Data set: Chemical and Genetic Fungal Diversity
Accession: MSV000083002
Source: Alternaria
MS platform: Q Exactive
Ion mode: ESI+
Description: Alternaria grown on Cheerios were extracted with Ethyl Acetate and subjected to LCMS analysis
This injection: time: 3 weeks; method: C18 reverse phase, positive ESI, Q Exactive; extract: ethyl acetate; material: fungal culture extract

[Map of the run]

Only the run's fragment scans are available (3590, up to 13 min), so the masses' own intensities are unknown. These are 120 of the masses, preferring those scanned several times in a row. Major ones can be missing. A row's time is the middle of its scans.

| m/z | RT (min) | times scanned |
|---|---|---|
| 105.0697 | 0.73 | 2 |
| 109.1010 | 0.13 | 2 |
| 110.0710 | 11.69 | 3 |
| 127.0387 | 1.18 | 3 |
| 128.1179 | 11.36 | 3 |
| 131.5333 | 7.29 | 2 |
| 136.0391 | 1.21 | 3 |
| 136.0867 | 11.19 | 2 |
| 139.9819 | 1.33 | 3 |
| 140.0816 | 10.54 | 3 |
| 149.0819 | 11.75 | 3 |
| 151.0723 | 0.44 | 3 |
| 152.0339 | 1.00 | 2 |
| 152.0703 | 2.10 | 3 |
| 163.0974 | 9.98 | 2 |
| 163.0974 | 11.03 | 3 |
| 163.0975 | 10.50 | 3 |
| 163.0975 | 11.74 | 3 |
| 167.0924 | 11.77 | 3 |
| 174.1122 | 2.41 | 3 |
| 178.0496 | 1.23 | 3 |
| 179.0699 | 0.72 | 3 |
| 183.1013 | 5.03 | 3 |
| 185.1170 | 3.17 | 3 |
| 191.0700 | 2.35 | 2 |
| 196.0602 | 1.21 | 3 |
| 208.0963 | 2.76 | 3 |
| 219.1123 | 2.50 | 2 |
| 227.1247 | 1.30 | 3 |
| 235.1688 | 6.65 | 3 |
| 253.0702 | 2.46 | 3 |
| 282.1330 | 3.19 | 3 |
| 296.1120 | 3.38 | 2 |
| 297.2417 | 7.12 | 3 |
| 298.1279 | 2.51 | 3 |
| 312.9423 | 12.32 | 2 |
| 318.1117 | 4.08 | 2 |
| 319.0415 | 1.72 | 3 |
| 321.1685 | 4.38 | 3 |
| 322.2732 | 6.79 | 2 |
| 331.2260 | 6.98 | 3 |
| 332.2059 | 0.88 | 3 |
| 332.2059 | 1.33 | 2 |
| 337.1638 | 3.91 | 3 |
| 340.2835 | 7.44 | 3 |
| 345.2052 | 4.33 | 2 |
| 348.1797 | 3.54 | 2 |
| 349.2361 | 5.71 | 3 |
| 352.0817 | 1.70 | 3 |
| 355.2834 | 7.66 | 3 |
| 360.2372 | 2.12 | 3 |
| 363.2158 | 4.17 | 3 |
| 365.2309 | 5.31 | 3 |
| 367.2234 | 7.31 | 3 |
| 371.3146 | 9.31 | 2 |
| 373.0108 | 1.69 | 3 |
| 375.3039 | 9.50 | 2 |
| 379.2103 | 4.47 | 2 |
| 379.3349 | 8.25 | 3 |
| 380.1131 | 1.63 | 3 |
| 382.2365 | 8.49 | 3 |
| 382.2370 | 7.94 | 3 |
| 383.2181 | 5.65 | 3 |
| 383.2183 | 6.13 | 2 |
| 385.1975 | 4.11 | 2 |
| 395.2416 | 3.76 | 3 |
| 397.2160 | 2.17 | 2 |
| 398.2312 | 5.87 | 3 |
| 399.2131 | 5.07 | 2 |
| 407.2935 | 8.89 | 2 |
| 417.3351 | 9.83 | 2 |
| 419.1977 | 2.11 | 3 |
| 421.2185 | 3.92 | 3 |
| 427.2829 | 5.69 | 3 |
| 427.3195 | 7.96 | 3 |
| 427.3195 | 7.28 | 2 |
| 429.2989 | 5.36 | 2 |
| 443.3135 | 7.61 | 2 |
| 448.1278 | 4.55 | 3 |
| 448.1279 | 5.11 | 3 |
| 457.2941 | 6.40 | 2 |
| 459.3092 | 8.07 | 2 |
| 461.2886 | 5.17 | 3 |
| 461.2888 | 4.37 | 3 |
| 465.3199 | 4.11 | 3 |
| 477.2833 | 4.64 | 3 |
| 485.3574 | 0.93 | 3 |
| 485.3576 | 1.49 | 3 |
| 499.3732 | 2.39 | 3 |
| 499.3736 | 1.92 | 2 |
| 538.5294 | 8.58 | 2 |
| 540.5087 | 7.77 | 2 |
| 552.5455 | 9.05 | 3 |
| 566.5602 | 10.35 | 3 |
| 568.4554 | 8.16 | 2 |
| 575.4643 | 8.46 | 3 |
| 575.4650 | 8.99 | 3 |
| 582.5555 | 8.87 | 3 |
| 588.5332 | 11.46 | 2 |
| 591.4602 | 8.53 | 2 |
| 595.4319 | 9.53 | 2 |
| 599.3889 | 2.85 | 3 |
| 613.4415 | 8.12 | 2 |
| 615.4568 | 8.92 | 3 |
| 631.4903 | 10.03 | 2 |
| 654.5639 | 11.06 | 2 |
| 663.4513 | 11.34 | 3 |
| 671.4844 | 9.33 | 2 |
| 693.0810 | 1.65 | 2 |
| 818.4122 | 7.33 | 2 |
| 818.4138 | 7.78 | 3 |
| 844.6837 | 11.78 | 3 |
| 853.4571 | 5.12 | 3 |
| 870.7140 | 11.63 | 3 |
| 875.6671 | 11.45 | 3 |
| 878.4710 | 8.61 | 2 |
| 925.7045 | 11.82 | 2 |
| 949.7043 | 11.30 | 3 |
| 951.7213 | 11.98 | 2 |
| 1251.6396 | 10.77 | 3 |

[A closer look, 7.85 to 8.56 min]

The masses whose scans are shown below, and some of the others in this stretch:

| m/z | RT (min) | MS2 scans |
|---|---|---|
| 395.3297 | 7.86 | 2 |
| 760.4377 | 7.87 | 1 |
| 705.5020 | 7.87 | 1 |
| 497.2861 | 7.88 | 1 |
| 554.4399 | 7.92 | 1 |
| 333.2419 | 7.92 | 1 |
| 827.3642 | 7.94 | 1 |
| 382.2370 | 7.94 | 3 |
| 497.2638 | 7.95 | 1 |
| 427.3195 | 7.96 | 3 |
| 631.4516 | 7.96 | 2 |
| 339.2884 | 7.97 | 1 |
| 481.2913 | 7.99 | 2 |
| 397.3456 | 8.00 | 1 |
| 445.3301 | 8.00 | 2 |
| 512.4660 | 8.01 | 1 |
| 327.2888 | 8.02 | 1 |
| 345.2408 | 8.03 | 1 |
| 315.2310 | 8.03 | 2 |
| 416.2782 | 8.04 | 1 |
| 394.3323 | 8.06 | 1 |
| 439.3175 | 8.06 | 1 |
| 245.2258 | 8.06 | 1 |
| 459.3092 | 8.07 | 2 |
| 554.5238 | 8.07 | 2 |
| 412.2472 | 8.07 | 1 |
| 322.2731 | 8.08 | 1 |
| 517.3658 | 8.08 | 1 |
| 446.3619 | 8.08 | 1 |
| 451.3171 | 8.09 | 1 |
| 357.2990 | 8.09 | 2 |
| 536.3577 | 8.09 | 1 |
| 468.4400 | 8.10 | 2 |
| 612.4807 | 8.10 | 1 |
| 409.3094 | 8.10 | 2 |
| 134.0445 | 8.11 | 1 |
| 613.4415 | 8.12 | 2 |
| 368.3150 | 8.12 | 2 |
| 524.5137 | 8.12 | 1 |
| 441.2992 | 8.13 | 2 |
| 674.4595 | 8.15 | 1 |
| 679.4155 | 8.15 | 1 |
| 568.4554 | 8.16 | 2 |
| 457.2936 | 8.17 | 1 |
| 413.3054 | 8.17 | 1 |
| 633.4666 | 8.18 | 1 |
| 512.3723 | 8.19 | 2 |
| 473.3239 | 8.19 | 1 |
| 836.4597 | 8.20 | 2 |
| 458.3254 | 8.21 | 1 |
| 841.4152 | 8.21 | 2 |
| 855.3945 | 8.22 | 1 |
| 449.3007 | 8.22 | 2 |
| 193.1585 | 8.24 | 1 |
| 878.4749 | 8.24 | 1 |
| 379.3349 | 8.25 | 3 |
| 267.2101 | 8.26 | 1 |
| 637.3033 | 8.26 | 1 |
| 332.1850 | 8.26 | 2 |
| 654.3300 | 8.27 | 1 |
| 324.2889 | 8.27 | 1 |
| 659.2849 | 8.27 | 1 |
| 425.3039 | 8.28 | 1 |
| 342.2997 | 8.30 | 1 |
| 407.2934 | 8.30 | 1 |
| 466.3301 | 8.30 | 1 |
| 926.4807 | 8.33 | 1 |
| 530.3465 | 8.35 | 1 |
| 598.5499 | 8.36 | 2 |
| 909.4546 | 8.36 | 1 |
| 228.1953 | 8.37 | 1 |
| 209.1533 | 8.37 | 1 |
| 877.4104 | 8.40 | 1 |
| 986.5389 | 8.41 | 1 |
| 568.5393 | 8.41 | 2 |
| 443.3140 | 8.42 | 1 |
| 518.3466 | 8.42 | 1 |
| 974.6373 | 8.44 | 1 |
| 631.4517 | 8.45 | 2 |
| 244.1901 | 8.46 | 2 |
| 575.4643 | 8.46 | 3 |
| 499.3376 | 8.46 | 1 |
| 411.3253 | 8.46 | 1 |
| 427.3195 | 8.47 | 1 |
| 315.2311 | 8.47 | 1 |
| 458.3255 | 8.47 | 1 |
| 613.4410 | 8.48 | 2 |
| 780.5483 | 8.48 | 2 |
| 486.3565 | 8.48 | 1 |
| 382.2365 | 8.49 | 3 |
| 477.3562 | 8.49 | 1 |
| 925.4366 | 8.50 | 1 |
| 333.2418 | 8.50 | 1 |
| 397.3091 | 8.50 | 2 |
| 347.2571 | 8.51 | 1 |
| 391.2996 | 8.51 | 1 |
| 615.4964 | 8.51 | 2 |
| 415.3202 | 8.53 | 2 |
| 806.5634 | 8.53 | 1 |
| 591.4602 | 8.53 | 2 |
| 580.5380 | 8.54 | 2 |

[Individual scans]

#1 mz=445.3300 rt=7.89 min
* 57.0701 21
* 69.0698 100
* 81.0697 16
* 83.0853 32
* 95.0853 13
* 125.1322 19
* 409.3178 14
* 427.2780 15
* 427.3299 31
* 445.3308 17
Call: The ion is C28H45O4+.
Assigned peaks:
- 57.0701 C4H9+
- 69.0698 C5H9+
- 81.0697 C6H9+
- 83.0853 C6H11+
- 95.0853 C7H11+
- 125.1322 C9H17+
- 445.3308 C28H45O4+ (precursor)
Ranked candidates for C28H44O4 [M+H]+:
- CC(C)C(C)C=CC(C)C1CCC2C1(C)CCC1C23OOC2(CC(O)CCC12C)C1OC13, p=8%
- CC(C)C(C)C=CC(C)C1CCC2C1(C)CCC1C23OOC2(C=C3O)CC(O)CCC12C, p=3%
- something else, p=89%

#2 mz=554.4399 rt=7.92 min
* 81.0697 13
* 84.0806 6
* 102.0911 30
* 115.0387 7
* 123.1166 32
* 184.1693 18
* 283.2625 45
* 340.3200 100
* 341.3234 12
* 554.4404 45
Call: The ion is C32H60NO6+. Likely class: Fatty Acyls.
Assigned peaks:
- 81.0697 C6H9+
- 84.0806 C5H10N+
- 102.0911 C5H12NO+
- 115.0387 C5H7O3+
- 123.1166 C9H15+
- 184.1693 C11H22NO+
- 283.2625 C18H35O2+
- 340.3200 C21H42NO2+
- 554.4404 C32H60NO6+ (precursor)

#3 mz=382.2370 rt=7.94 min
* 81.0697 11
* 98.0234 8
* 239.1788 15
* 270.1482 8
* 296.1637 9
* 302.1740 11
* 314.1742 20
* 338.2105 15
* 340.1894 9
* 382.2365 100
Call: The ion is C24H32NO3+.
Assigned peaks:
- 81.0697 C6H9+
- 98.0234 C4H4NO2+
- 239.1788 C18H23+
- 270.1482 C17H20NO2+
- 296.1637 C19H22NO2+ (loss of C5H10O)
- 302.1740 C18H24NO3+ (loss of C6H8)
- 314.1742 C19H24NO3+ (loss of C5H8)
- 338.2105 C22H28NO2+ (loss of C2H4O)
- 340.1894 C21H26NO3+ (loss of C3H6)
- 382.2365 C24H32NO3+ (precursor)

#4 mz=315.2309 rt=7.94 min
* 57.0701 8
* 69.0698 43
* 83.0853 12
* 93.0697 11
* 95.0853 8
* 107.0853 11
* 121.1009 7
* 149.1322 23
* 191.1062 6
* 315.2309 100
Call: The ion is C21H31O2+.
Assigned peaks:
- 57.0701 C4H9+
- 69.0698 C5H9+
- 83.0853 C6H11+
- 93.0697 C7H9+
- 95.0853 C7H11+
- 107.0853 C8H11+
- 149.1322 C11H17+
- 191.1062 C12H15O2+
- 315.2309 C21H31O2+ (precursor)

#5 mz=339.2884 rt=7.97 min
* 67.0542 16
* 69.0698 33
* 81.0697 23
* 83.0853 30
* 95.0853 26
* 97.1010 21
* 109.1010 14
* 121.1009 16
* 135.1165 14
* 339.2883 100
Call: The ion is C21H39O3+. Likely class: Glycerolipids. May be an in-source fragment.
Assigned peaks:
- 67.0542 C5H7+
- 69.0698 C5H9+
- 81.0697 C6H9+
- 83.0853 C6H11+
- 95.0853 C7H11+
- 97.1010 C7H13+
- 109.1010 C8H13+
- 135.1165 C10H15+
- 339.2883 C21H39O3+ (precursor)

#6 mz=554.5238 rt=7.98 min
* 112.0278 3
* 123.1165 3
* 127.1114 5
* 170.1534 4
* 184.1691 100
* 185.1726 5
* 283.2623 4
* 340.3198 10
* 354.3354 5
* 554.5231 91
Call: Ion formula probably C33H68N3O3+. This ion alone may not settle the call.
Assigned peaks:
- 127.1114 C8H15O+
- 170.1534 C10H20NO+
- 184.1691 C11H22NO+
- 283.2623 C18H35O2+
- 340.3198 C21H42NO2+
- 354.3354 C22H44NO2+
- 554.5231 C33H68N3O3+ (precursor)

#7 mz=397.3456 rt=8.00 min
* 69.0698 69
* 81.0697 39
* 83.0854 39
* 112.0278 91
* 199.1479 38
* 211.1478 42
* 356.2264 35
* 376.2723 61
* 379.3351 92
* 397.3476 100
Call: The ion is C28H45O+. Likely class: Steroids and steroid derivatives.
Assigned peaks:
- 69.0698 C5H9+
- 81.0697 C6H9+
- 83.0854 C6H11+
- 199.1479 C15H19+
- 211.1478 C16H19+
- 379.3351 C28H43+ (loss of H2O)
- 397.3476 C28H45O+ (precursor)

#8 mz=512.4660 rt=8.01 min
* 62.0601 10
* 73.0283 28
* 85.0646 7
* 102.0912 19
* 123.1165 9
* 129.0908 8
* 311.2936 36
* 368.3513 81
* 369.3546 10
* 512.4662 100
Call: The ion is C31H62NO4+. Likely class: Fatty Acyls.
Assigned peaks:
- 62.0601 C2H8NO+
- 73.0283 C3H5O2+
- 85.0646 C5H9O+
- 102.0912 C5H12NO+
- 123.1165 C9H15+
- 129.0908 C7H13O2+
- 311.2936 C20H39O2+
- 368.3513 C23H46NO2+
- 512.4662 C31H62NO4+ (precursor)

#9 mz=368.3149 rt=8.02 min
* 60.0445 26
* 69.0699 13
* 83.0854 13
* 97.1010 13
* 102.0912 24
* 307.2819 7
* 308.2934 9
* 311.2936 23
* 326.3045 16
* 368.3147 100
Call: The ion is C22H42NO3+.
Assigned peaks:
- 60.0445 C2H6NO+
- 69.0699 C5H9+
- 83.0854 C6H11+
- 97.1010 C7H13+
- 102.0912 C5H12NO+
- 308.2934 C20H38NO+ (loss of C2H4O2)
- 311.2936 C20H39O2+ (loss of C2H3NO)
- 326.3045 C20H40NO2+ (loss of C2H2O)
- 368.3147 C22H42NO3+ (precursor)

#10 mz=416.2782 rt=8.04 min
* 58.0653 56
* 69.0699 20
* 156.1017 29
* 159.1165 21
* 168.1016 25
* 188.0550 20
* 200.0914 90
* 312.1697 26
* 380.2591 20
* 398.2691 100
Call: Ion C25H38NO4+, likely [M+H]+ of C25H37NO4; structure open.
Assigned peaks:
- 58.0653 C3H8N+
- 69.0699 C5H9+
- 156.1017 C8H14NO2+
- 159.1165 C12H15+
- 168.1016 C9H14NO2+
- 200.0914 C9H14NO4+
- 398.2691 C25H36NO3+ (loss of H2O)
Ranked candidates for C25H37NO4 [M+H]+:
- CC1CC(C)C2C(C=CC(C3(C)OC3C)C2C(=O)C2=C(O)C(C(C)C)N(C)C2=O)C1, p=30%
- something else, p=70%

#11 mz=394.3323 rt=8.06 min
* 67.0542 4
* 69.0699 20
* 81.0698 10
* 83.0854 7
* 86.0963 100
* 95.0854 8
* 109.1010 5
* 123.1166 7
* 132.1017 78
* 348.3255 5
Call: [M+H]+ of FA 18:2 amide of leucine, C24H43NO3; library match, given at the level the spectrum supports. (N-acyl amide).
Assigned peaks:
- 67.0542 C5H7+
- 69.0699 C5H9+
- 81.0698 C6H9+
- 83.0854 C6H11+
- 86.0963 C5H12N+
- 95.0854 C7H11+
- 109.1010 C8H13+
- 123.1166 C9H15+
- 132.1017 C6H14NO2+
- 348.3255 C23H42NO+ (loss of CH2O2)

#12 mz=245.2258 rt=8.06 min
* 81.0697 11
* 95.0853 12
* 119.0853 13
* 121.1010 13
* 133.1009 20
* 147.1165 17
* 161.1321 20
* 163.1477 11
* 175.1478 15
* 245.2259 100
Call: The ion is C18H29+.
Assigned peaks:
- 81.0697 C6H9+
- 95.0853 C7H11+
- 119.0853 C9H11+
- 133.1009 C10H13+
- 147.1165 C11H15+ (loss of C7H14)
- 161.1321 C12H17+ (loss of C6H12)
- 163.1477 C12H19+ (loss of C6H10)
- 175.1478 C13H19+ (loss of C5H10)
- 245.2259 C18H29+ (precursor)

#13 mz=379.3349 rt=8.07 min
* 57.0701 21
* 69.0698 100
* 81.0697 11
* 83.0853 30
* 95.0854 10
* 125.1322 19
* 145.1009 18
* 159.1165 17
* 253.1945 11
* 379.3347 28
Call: The ion is C28H43+. Likely class: Steroids and steroid derivatives.
Assigned peaks:
- 57.0701 C4H9+
- 69.0698 C5H9+
- 81.0697 C6H9+
- 83.0853 C6H11+
- 95.0854 C7H11+
- 125.1322 C9H17+
- 145.1009 C11H13+
- 159.1165 C12H15+
- 253.1945 C19H25+
- 379.3347 C28H43+ (precursor)
Ranked candidates:
- Ergosterol, CC(C)C(C)C=CC(C)C1CCC2C3=CC=C4CC(O)CCC4(C)C3CCC21C as [M+H-H2O]+, p=26%
- CC(C)C(C)C=CC(C)C1CCC2C3C(O)C=C4CC(O)CCC4(C)C3CCC12C as [M+H-2H2O]+, p=8%
- CC1=C(C=CC2=CCCC3(C)C2CCC3C(C)C=CC(C)C(C)C)CC(O)CC1 as [M+H-H2O]+, p=4%
- ergosta-7,22-diene-3beta,6beta-diol, CC(C)C(C)C=CC(C)C1CCC2C3=CC(O)C4CC(O)CCC4(C)C3CCC21C as [M+H-2H2O]+, p=3%
- something else, p=59%

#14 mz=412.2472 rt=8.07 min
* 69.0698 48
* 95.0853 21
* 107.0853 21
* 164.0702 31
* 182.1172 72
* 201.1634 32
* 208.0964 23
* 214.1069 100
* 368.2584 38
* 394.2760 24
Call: Ion formula probably C25H34NO4+.
Assigned peaks:
- 69.0698 C5H9+
- 95.0853 C7H11+
- 107.0853 C8H11+
- 164.0702 C9H10NO2+
- 182.1172 C10H16NO2+
- 201.1634 C15H21+
- 208.0964 C11H14NO3+
- 214.1069 C10H16NO4+
- 368.2584 C24H34NO2+ (loss of CO2)

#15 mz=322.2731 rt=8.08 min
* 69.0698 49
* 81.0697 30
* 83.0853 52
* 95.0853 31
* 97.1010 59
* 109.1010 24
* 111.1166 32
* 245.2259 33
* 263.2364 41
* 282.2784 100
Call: The ion is C20H36NO2+.
Assigned peaks:
- 69.0698 C5H9+
- 81.0697 C6H9+
- 83.0853 C6H11+
- 95.0853 C7H11+
- 97.1010 C7H13+
- 109.1010 C8H13+
- 111.1166 C8H15+
- 245.2259 C18H29+ (loss of C2H7NO2)
- 263.2364 C18H31O+ (loss of C2H5NO)

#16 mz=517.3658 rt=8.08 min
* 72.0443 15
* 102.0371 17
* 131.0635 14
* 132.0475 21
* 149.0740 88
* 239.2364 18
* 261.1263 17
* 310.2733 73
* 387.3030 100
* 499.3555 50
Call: Ion C27H53N2O5S+, likely [M+H]+ of C27H52N2O5S; structure open. Likely class: Fatty Acyls.
Assigned peaks:
- 72.0443 C3H6NO+
- 102.0371 C4H8NS+
- 131.0635 C5H11N2S+
- 132.0475 C5H10NOS+
- 149.0740 C5H13N2OS+
- 239.2364 C16H31O+
- 310.2733 C19H36NO2+
- 387.3030 C21H43N2O2S+
- 499.3555 C27H51N2O4S+ (loss of H2O)
Ranked candidates for C27H52N2O5S [M+H]+:
- CCCCCCCCCCCCCCCC(=O)SCCNC(=O)CCNC(=O)C(O)C(C)(C)CO (in silico), p=14%
- CC(C)CCCCCCCCCCCCC(=O)SCCNC(=O)CCNC(=O)C(O)C(C)(C)CO (in silico), p=3%
- something else, p=83%

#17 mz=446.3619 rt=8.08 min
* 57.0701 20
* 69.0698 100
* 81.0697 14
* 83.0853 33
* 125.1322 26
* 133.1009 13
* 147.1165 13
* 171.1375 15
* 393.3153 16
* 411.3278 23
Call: Ion C28H48NO3+, likely [M+NH4]+ of C28H44O3; structure open.
Assigned peaks:
- 57.0701 C4H9+
- 69.0698 C5H9+
- 81.0697 C6H9+
- 83.0853 C6H11+
- 125.1322 C9H17+
- 133.1009 C10H13+
- 147.1165 C11H15+
- 171.1375 C10H19O2+
- 393.3153 C28H41O+ (loss of 2 H2O + NH3)

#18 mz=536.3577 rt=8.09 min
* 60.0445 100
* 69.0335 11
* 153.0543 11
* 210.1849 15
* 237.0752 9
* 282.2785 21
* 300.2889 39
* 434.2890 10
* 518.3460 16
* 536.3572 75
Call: Ion formula probably C30H50NO7+.
Assigned peaks:
- 60.0445 C2H6NO+
- 69.0335 C4H5O+
- 153.0543 C8H9O3+
- 210.1849 C13H24NO+
- 237.0752 C12H13O5+
- 282.2785 C18H36NO+
- 300.2889 C18H38NO2+
- 434.2890 C25H40NO5+
- 518.3460 C30H48NO6+ (loss of H2O)
- 536.3572 C30H50NO7+ (precursor)

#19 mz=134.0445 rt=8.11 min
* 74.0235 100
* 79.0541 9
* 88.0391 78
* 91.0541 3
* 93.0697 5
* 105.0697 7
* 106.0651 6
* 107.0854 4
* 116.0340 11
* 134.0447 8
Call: Aspartic acid, NC(CC(=O)O)C(=O)O; C4H7NO4, [M+H]+. No standard was run.
Assigned peaks:
- 74.0235 C2H4NO2+ (loss of C2H4O2)
- 88.0391 C3H6NO2+ (loss of CH2O2)
- 116.0340 C4H6NO3+ (loss of H2O)
- 134.0447 C4H8NO4+ (precursor)
Ranked candidates for C4H7NO4 [M+H]+:
- Aspartic acid, NC(CC(=O)O)C(=O)O, p=95%
- something else, p=5%

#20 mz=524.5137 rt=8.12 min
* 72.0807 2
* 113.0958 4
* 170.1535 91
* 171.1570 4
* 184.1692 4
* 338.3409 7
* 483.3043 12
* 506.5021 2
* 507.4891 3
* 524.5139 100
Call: Ion C32H66N3O2+, likely [M+H]+ of C32H65N3O2; structure open. Likely class: Fatty Acyls.
Assigned peaks:
- 113.0958 C7H13O+
- 170.1535 C10H20NO+
- 184.1692 C11H22NO+
- 338.3409 C22H44NO+
- 524.5139 C32H66N3O2+ (precursor)

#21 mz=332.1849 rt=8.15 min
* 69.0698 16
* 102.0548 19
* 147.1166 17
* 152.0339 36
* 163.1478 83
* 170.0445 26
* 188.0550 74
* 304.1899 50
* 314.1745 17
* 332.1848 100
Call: The ion is C19H26NO4+.
Assigned peaks:
- 69.0698 C5H9+
- 102.0548 C4H8NO2+
- 147.1166 C11H15+
- 152.0339 C7H6NO3+
- 163.1478 C12H19+
- 170.0445 C7H8NO4+
- 304.1899 C18H26NO3+ (loss of CO)
- 314.1745 C19H24NO3+ (loss of H2O)
- 332.1848 C19H26NO4+ (precursor)

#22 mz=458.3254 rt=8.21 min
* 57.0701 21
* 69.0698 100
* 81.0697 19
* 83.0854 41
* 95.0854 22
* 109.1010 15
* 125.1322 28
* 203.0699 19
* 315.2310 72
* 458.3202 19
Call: The ion is C28H44NO4+.
Assigned peaks:
- 57.0701 C4H9+
- 69.0698 C5H9+
- 81.0697 C6H9+
- 83.0854 C6H11+
- 95.0854 C7H11+
- 109.1010 C8H13+
- 125.1322 C9H17+
- 203.0699 C12H11O3+
- 315.2310 C21H31O2+
- 458.3202 C28H44NO4+ (precursor)

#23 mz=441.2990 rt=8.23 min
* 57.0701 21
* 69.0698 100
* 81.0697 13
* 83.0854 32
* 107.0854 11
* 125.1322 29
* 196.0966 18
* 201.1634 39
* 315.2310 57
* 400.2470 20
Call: The ion is C28H41O4+.
Assigned peaks:
- 57.0701 C4H9+
- 69.0698 C5H9+
- 81.0697 C6H9+
- 83.0854 C6H11+
- 107.0854 C8H11+
- 125.1322 C9H17+
- 201.1634 C15H21+
- 315.2310 C21H31O2+

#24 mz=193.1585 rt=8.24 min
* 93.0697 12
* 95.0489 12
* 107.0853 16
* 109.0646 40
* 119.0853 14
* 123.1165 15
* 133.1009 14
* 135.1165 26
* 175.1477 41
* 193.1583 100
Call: The ion is C13H21O+.
Assigned peaks:
- 93.0697 C7H9+
- 95.0489 C6H7O+ (loss of C7H14)
- 107.0853 C8H11+ (loss of C5H10O)
- 109.0646 C7H9O+ (loss of C6H12)
- 119.0853 C9H11+ (loss of C4H10O)
- 123.1165 C9H15+ (loss of C4H6O)
- 133.1009 C10H13+ (loss of C3H8O)
- 135.1165 C10H15+ (loss of C3H6O)
- 175.1477 C13H19+ (loss of H2O)
- 193.1583 C13H21O+ (precursor)
Ranked candidates for C13H20O [M+H]+:
- Ionone, CC(=O)C=CC1C(C)=CCCC1(C)C, p=39%
- pseudoionone, CC(=O)C=CC=C(C)CCC=C(C)C, p=10%
- 7-methyl-4-propan-2-yl-1,3,3a,4,5,7a-hexahydroinden-2-one, CC1=CCC(C(C)C)C2CC(=O)CC12, p=4%
- something else, p=47%

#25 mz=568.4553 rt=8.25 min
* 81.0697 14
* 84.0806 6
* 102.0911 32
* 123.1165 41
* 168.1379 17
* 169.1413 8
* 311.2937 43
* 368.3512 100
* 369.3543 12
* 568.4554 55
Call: Ion C33H62NO6+, likely [M+H]+ of C33H61NO6; structure open.
Assigned peaks:
- 81.0697 C6H9+
- 84.0806 C5H10N+
- 102.0911 C5H12NO+
- 123.1165 C9H15+
- 168.1379 C10H18NO+
- 311.2937 C20H39O2+
- 368.3512 C23H46NO2+
- 568.4554 C33H62NO6+ (precursor)
Ranked candidates for C33H61NO6 [M+H]+:
- CCCCCCCCCCCCCCCCCC(=O)OCCN1C(C)(C)CC(OC(=O)CCC(=O)O)CC1(C)C (in silico), p=22%
- something else, p=78%

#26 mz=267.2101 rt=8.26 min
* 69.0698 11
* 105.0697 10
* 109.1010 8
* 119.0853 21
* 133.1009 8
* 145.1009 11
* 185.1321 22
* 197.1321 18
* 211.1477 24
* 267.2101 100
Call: The ion is C20H27+.
Assigned peaks:
- 69.0698 C5H9+
- 105.0697 C8H9+
- 109.1010 C8H13+
- 119.0853 C9H11+
- 133.1009 C10H13+
- 145.1009 C11H13+
- 185.1321 C14H17+ (loss of C6H10)
- 197.1321 C15H17+ (loss of C5H10)
- 211.1477 C16H19+ (loss of C4H8)
- 267.2101 C20H27+ (precursor)

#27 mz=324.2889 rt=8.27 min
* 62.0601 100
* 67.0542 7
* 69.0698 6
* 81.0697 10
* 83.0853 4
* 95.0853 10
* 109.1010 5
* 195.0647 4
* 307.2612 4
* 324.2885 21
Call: Lipid NAE 18:2 (C20H37NO2, [M+H]+); chains and positions are not fixed.
Assigned peaks:
- 62.0601 C2H8NO+
- 67.0542 C5H7+
- 69.0698 C5H9+
- 81.0697 C6H9+
- 83.0853 C6H11+
- 95.0853 C7H11+
- 109.1010 C8H13+
- 324.2885 C20H38NO2+ (precursor)

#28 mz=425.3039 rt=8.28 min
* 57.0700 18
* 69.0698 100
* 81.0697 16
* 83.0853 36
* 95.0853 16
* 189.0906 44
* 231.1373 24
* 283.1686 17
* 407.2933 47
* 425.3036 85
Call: The ion is C28H41O3+.
Assigned peaks:
- 57.0700 C4H9+
- 69.0698 C5H9+
- 81.0697 C6H9+
- 83.0853 C6H11+
- 95.0853 C7H11+
- 189.0906 C12H13O2+
- 231.1373 C15H19O2+
- 283.1686 C19H23O2+
- 407.2933 C28H39O2+ (loss of H2O)
- 425.3036 C28H41O3+ (precursor)

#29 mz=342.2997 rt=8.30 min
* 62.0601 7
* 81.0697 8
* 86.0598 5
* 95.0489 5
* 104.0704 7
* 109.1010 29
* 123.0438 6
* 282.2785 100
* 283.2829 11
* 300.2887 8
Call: Ion C20H40NO3+, likely [M+H]+ of C20H39NO3; structure open.
Assigned peaks:
- 62.0601 C2H8NO+
- 81.0697 C6H9+
- 86.0598 C4H8NO+
- 95.0489 C6H7O+
- 104.0704 C4H10NO2+
- 109.1010 C8H13+
- 123.0438 C7H7O2+
- 282.2785 C18H36NO+ (loss of C2H4O2)
- 300.2887 C18H38NO2+ (loss of C2H2O)
Ranked candidates for C20H39NO3 [M+H]+:
- 2-(hexadecanoylamino)ethyl acetate, CCCCCCCCCCCCCCCC(=O)NCCOC(C)=O, p=25%
- something else, p=75%

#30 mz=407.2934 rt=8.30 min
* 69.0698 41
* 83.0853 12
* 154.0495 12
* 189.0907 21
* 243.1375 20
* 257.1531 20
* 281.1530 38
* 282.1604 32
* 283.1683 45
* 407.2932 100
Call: The ion is C28H39O2+.
Assigned peaks:
- 69.0698 C5H9+
- 83.0853 C6H11+
- 189.0907 C12H13O2+
- 243.1375 C16H19O2+
- 257.1531 C17H21O2+
- 281.1530 C19H21O2+
- 282.1604 C19H22O2+•
- 283.1683 C19H23O2+
- 407.2932 C28H39O2+ (precursor)

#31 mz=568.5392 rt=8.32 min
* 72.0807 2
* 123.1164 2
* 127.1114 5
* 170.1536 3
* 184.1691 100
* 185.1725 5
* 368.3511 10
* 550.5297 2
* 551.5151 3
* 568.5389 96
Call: Level 4: C34H69N3O3 | [M+H]+.
Assigned peaks:
- 127.1114 C8H15O+
- 184.1691 C11H22NO+
- 368.3511 C23H46NO2+
- 568.5389 C34H70N3O3+ (precursor)

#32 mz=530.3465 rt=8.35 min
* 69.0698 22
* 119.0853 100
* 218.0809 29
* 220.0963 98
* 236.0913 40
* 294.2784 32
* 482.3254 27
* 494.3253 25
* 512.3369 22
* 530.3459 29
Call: Ion formula probably C31H48NO6+.
Assigned peaks:
- 69.0698 C5H9+
- 119.0853 C9H11+
- 218.0809 C12H12NO3+
- 220.0963 C12H14NO3+
- 236.0913 C12H14NO4+
- 294.2784 C19H36NO+
- 482.3254 C30H44NO4+ (loss of CH4O2)
- 494.3253 C31H44NO4+ (loss of 2 H2O)
- 512.3369 C31H46NO5+ (loss of H2O)
- 530.3459 C31H48NO6+ (precursor)

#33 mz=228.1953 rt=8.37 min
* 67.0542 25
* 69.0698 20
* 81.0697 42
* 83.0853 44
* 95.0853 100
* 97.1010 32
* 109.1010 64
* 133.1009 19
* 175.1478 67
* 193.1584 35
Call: The ion is C13H26NO2+. Likely class: Fatty Acyls.
Assigned peaks:
- 67.0542 C5H7+
- 69.0698 C5H9+
- 81.0697 C6H9+
- 83.0853 C6H11+
- 95.0853 C7H11+
- 97.1010 C7H13+
- 109.1010 C8H13+
- 133.1009 C10H13+
- 175.1478 C13H19+ (loss of 2 H2O + NH3)
- 193.1584 C13H21O+ (loss of H2O + NH3)

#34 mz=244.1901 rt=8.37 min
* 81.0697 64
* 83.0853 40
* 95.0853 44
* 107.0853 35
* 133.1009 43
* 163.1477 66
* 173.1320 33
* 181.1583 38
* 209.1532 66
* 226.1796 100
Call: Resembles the [M+H]+ spectrum of Brassylic acid (O=C(O)CCCCCCCCCCCC(=O)O, m/z 245.1747); the precursor differs by +HN -O. So [M+H]+ of C13H25NO3. Suggests O replaced by NH (such as acid to amide). The scaffold is a hypothesis.
Assigned peaks:
- 81.0697 C6H9+
- 83.0853 C6H11+
- 95.0853 C7H11+
- 107.0853 C8H11+
- 163.1477 C12H19+
- 173.1320 C13H17+
- 181.1583 C12H21O+ (loss of CH5NO2)
- 209.1532 C13H21O2+ (loss of H2O + NH3)
- 226.1796 C13H24NO2+ (loss of H2O)

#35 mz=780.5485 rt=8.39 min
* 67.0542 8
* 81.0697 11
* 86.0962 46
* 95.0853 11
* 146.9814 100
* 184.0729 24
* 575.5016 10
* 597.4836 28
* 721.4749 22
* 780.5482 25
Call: Ion C42H80NNaO8P+, likely [M+Na]+ of C42H80NO8P; structure open.
Assigned peaks:
- 67.0542 C5H7+
- 81.0697 C6H9+
- 86.0962 C5H12N+
- 95.0853 C7H11+
- 146.9814 C2H5NaO4P+
- 721.4749 C39H71NaO8P+ (loss of C3H9N)
- 780.5482 C42H80NNaO8P+ (precursor)

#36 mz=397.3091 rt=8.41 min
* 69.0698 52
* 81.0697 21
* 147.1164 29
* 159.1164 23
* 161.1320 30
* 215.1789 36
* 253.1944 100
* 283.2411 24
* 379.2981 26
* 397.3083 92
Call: The ion is C27H41O2+.
Assigned peaks:
- 69.0698 C5H9+
- 81.0697 C6H9+
- 147.1164 C11H15+
- 159.1164 C12H15+
- 161.1320 C12H17+
- 215.1789 C16H23+
- 253.1944 C19H25+
- 283.2411 C21H31+
- 379.2981 C27H39O+ (loss of H2O)
- 397.3083 C27H41O2+ (precursor)

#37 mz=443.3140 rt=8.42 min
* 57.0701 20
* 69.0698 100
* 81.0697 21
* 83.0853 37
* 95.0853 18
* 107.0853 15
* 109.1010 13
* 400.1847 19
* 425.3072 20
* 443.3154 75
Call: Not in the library, but it fragments like Ergosterol peroxide (CC(C)C(C)C=CC(C)C1CCC2C1(C)CCC1C23C=CC2(CC(O)CCC12C)OO3) offset by +13.9793 = +O -H2. So [M+H]+ of C28H42O4. The link is tentative.
Assigned peaks:
- 57.0701 C4H9+
- 69.0698 C5H9+
- 81.0697 C6H9+
- 83.0853 C6H11+
- 95.0853 C7H11+
- 107.0853 C8H11+
- 109.1010 C8H13+
- 443.3154 C28H43O4+ (precursor)

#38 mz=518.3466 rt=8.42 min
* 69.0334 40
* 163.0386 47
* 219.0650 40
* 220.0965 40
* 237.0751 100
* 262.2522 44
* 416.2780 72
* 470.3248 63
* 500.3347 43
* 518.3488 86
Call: The ion is C30H48NO6+.
Assigned peaks:
- 69.0334 C4H5O+
- 163.0386 C9H7O3+
- 219.0650 C12H11O4+
- 220.0965 C12H14NO3+
- 237.0751 C12H13O5+
- 262.2522 C18H32N+
- 416.2780 C25H38NO4+
- 470.3248 C29H44NO4+ (loss of CH4O2)
- 500.3347 C30H46NO5+ (loss of H2O)
- 518.3488 C30H48NO6+ (precursor)

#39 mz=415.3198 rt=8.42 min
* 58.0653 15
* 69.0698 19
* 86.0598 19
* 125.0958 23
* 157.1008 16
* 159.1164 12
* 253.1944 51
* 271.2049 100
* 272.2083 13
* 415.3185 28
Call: Likely diosgenin, CC1CCC2(OC1)OC1CC3C4CC=C5CC(O)CCC5(C)C4CCC3(C)C1C2C or a close isomer (C27H42O3, [M+H]+).
Assigned peaks:
- 69.0698 C5H9+
- 125.0958 C8H13O+
- 157.1008 C12H13+
- 159.1164 C12H15+
- 253.1944 C19H25+
- 271.2049 C19H27O+
- 415.3185 C27H43O3+ (precursor)
Ranked candidates for C27H42O3 [M+H]+:
- diosgenin, CC1CCC2(OC1)OC1CC3C4CC=C5CC(O)CCC5(C)C4CCC3(C)C1C2C, p=22%
- CC1CCC2(OC1)OC1CC3C4CC(O)C5CC=CCC5(C)C4CCC3(C)C1C2C, p=7%
- Pseudodiosgenin, CC1=C(CCC(C)CO)OC2CC3C4CC=C5CC(O)CCC5(C)C4CCC3(C)C12, p=4%
- something else, p=67%

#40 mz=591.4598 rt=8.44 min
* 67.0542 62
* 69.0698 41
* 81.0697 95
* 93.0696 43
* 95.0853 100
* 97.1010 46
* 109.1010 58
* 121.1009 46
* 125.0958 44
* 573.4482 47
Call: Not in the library, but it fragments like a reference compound (CC(=O)OC(C)(C)C1CCC(C)(C2CCC3(C)C2CCC2C4(C)CCC(O)C(C)(C)C4CCC23C)O1) offset by +88.0524 = +C4H8O2. Formula C36H62O6, [M+H]+. The scaffold is a hypothesis.
Assigned peaks:
- 67.0542 C5H7+
- 69.0698 C5H9+
- 81.0697 C6H9+
- 93.0696 C7H9+
- 95.0853 C7H11+
- 97.1010 C7H13+
- 109.1010 C8H13+

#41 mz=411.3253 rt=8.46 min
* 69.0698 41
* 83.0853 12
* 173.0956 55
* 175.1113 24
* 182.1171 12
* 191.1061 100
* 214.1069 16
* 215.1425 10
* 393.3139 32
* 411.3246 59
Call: The ion is C28H43O2+.
Assigned peaks:
- 69.0698 C5H9+
- 83.0853 C6H11+
- 173.0956 C12H13O+
- 175.1113 C12H15O+
- 191.1061 C12H15O2+
- 215.1425 C15H19O+
- 393.3139 C28H41O+ (loss of H2O)
- 411.3246 C28H43O2+ (precursor)

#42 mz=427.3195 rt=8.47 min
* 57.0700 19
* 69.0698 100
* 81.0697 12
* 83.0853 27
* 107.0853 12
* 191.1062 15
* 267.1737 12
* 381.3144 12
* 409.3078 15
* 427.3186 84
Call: Level 3: related to the [M+H]+ ion of Ergosterol peroxide, CC(C)C(C)C=CC(C)C1CCC2C1(C)CCC1C23C=CC2(CC(O)CCC12C)OO3, with -H2 (-2.0157 Da). Ion C28H43O3+, neutral C28H42O3. The link is tentative.
Assigned peaks:
- 57.0700 C4H9+
- 69.0698 C5H9+
- 81.0697 C6H9+
- 83.0853 C6H11+
- 107.0853 C8H11+
- 191.1062 C12H15O2+
- 267.1737 C19H23O+
- 427.3186 C28H43O3+ (precursor)

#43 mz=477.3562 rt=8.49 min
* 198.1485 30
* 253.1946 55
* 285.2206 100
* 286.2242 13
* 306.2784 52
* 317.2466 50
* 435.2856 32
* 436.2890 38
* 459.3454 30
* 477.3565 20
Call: Ion C29H49O5+, likely [M+H]+ of C29H48O5; structure open.
Assigned peaks:
- 253.1946 C19H25+
- 285.2206 C20H29O+
- 317.2466 C21H33O2+
- 459.3454 C29H47O4+ (loss of H2O)
- 477.3565 C29H49O5+ (precursor)

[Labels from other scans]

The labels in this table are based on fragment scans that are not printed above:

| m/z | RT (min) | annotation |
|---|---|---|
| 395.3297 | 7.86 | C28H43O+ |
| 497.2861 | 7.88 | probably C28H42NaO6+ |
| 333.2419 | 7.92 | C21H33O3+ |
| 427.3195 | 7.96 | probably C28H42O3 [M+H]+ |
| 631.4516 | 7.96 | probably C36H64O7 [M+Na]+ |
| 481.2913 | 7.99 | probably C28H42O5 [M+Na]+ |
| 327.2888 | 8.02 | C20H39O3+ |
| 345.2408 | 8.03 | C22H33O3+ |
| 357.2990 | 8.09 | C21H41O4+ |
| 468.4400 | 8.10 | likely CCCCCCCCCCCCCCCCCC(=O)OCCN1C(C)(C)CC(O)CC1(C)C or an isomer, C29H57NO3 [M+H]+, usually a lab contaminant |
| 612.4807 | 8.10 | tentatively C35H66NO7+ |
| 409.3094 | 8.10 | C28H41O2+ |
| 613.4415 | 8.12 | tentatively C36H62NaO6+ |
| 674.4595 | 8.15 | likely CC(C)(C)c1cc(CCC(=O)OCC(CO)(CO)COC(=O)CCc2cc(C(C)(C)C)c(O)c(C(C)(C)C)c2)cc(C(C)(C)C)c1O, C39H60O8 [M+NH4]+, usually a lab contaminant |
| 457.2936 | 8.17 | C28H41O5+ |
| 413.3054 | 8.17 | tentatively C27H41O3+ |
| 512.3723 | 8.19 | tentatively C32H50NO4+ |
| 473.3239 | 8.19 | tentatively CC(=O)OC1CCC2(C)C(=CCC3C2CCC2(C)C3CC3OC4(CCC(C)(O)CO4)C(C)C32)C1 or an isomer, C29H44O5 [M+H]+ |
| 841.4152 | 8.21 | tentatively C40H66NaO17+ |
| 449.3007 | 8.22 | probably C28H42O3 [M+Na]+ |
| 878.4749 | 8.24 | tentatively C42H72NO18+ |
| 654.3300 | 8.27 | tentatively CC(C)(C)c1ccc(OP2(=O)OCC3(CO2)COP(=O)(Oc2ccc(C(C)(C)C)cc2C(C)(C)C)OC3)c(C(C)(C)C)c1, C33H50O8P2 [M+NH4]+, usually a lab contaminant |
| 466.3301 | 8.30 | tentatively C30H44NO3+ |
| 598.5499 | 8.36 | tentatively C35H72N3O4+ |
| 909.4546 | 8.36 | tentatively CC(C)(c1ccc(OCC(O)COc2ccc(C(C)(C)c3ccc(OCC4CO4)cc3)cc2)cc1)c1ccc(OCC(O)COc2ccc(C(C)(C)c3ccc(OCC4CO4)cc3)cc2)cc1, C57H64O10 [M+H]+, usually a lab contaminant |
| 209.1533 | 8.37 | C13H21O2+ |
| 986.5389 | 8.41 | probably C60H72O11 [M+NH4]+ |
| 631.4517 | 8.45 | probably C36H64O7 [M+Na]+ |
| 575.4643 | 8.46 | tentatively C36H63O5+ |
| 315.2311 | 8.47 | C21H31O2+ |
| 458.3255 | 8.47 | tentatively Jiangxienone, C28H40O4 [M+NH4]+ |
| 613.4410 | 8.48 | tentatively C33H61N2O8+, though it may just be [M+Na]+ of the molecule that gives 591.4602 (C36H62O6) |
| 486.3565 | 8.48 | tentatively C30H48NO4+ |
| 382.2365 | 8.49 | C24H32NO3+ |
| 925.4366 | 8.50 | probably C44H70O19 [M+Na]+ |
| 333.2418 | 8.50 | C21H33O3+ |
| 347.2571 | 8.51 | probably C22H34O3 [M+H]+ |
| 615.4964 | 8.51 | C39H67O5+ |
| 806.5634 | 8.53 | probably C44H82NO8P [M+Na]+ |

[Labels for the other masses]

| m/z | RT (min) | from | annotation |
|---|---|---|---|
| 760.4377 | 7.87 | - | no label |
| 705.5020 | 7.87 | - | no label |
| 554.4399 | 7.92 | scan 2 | C32H60NO6+ |
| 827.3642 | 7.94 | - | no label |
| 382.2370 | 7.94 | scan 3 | C24H32NO3+ |
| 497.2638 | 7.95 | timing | probably [M+K]+ of the molecule that gives 481.2913 (C28H42O5) |
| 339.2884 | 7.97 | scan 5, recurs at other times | C21H39O3+ (perhaps background, or a peak's tail) |
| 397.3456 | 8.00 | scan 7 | C28H45O+ |
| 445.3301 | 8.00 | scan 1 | C28H45O4+ |
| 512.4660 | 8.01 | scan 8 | C31H62NO4+ |
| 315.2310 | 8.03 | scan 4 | C21H31O2+ |
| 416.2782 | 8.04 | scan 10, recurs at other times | probably C25H37NO4 [M+H]+ (perhaps background, or a peak's tail) |
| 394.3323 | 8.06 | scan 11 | putatively FA 18:2 amide of leucine, C24H43NO3 [M+H]+ |
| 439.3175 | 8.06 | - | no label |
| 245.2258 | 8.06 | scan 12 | C18H29+ |
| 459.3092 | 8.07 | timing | probably [M+H]+ of the molecule that gives 481.2913 (C28H42O5) |
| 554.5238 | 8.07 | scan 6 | tentatively C33H68N3O3+ |
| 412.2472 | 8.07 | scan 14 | tentatively C25H34NO4+ |
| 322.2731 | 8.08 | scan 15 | C20H36NO2+ |
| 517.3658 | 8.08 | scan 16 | probably C27H52N2O5S [M+H]+ |
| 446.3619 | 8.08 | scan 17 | probably C28H44O3 [M+NH4]+ |
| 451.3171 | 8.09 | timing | probably [M+Na]+ of the molecule that gives 446.3619 (C28H44O3) |
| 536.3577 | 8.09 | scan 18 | tentatively C30H50NO7+ |
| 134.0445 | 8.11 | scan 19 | Aspartic acid, C4H7NO4 [M+H]+ |
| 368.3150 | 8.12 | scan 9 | C22H42NO3+ |
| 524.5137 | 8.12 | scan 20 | probably C32H65N3O2 [M+H]+ |
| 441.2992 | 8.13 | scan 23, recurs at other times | C28H41O4+ (perhaps background, or a peak's tail) |
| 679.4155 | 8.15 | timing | probably [M+Na]+ of the molecule that gives 674.4595 (C39H60O8), usually a lab contaminant |
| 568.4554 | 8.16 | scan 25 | probably C33H61NO6 [M+H]+ |
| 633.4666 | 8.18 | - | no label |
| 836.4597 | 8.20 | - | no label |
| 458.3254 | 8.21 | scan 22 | C28H44NO4+ |
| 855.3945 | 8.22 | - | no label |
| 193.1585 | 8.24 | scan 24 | C13H21O+ |
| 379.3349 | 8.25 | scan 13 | C28H43+ |
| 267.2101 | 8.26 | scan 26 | C20H27+ |
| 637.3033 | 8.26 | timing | probably [M+H]+ of the molecule that gives 654.3300 (C33H50O8P2), usually a lab contaminant |
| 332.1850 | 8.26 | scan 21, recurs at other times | C19H26NO4+ (perhaps background, or a peak's tail) |
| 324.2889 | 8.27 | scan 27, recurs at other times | NAE 18:2, C20H37NO2 [M+H]+ (perhaps background, or a peak's tail) |
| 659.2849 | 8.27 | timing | probably [M+Na]+ of the molecule that gives 654.3300 (C33H50O8P2), usually a lab contaminant |
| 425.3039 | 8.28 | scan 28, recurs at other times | C28H41O3+ (perhaps background, or a peak's tail) |
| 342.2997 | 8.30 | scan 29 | probably C20H39NO3 [M+H]+ |
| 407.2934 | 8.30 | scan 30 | C28H39O2+ |
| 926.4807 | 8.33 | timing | probably [M+NH4]+ of the molecule that gives 909.4546 (C57H64O10), usually a lab contaminant |
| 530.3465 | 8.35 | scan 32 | tentatively C31H48NO6+ |
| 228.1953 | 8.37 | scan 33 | C13H26NO2+ |
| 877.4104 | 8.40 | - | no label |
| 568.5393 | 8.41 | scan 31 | probably C34H69N3O3 [M+H]+ |
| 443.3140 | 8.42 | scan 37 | probably C28H42O4 [M+H]+ |
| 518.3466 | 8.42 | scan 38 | C30H48NO6+ |
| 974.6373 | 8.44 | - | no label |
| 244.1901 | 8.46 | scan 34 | probably C13H25NO3 [M+H]+ |
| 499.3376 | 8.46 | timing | probably [M+Na]+ of the molecule that gives 477.3562 (C29H48O5) |
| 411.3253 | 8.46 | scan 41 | C28H43O2+ |
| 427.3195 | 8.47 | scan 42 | probably C28H42O3 [M+H]+ |
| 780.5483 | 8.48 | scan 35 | probably C42H80NO8P [M+Na]+ |
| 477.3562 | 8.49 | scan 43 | probably C29H48O5 [M+H]+ |
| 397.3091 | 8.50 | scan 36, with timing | probably [M+H-H2O]+ of the molecule that gives 415.3202 (likely diosgenin or an isomer) |
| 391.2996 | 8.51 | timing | probably [M+H-2H2O]+ of the molecule that gives 427.3195 (C28H42O3) |
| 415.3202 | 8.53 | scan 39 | likely diosgenin or an isomer, C27H42O3 [M+H]+ |
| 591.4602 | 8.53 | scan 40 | probably C36H62O6 [M+H]+ |
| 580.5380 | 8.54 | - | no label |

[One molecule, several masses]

- At 7.99 min, 3 masses probably come from one molecule, C28H42O5: 481.2913 [M+Na]+, 459.3092 [M+H]+ and 497.2638 [M+K]+.
- At 8.08 min, 2 masses probably come from one molecule, C28H44O3: 446.3619 [M+NH4]+ and 451.3171 [M+Na]+.
- At 8.15 min, 2 masses probably come from one molecule, likely CC(C)(C)c1cc(CCC(=O)OCC(CO)(CO)COC(=O)CCc2cc(C(C)(C)C)c(O)c(C(C)(C)C)c2)cc(C(C)(C)C)c1O (C39H60O8), usually a lab contaminant: 674.4595 [M+NH4]+ and 679.4155 [M+Na]+.
- At 8.27 min, 3 masses probably come from one molecule, tentatively CC(C)(C)c1ccc(OP2(=O)OCC3(CO2)COP(=O)(Oc2ccc(C(C)(C)C)cc2C(C)(C)C)OC3)c(C(C)(C)C)c1 (C33H50O8P2), usually a lab contaminant: 654.3300 [M+NH4]+, 637.3033 [M+H]+ and 659.2849 [M+Na]+.
- At 8.36 min, 2 masses probably come from one molecule, tentatively CC(C)(c1ccc(OCC(O)COc2ccc(C(C)(C)c3ccc(OCC4CO4)cc3)cc2)cc1)c1ccc(OCC(O)COc2ccc(C(C)(C)c3ccc(OCC4CO4)cc3)cc2)cc1 (C57H64O10), usually a lab contaminant: 909.4546 [M+H]+ and 926.4807 [M+NH4]+.
- At 8.47 min, 2 masses probably come from one molecule, C28H42O3: 427.3195 [M+H]+ and 391.2996 [M+H-2H2O]+.
- At 8.49 min, 2 masses probably come from one molecule, C29H48O5: 477.3562 [M+H]+ and 499.3376 [M+Na]+.
- At 8.53 min, 2 masses probably come from one molecule, likely diosgenin or an isomer (C27H42O3): 415.3202 [M+H]+ and 397.3091 [M+H-H2O]+.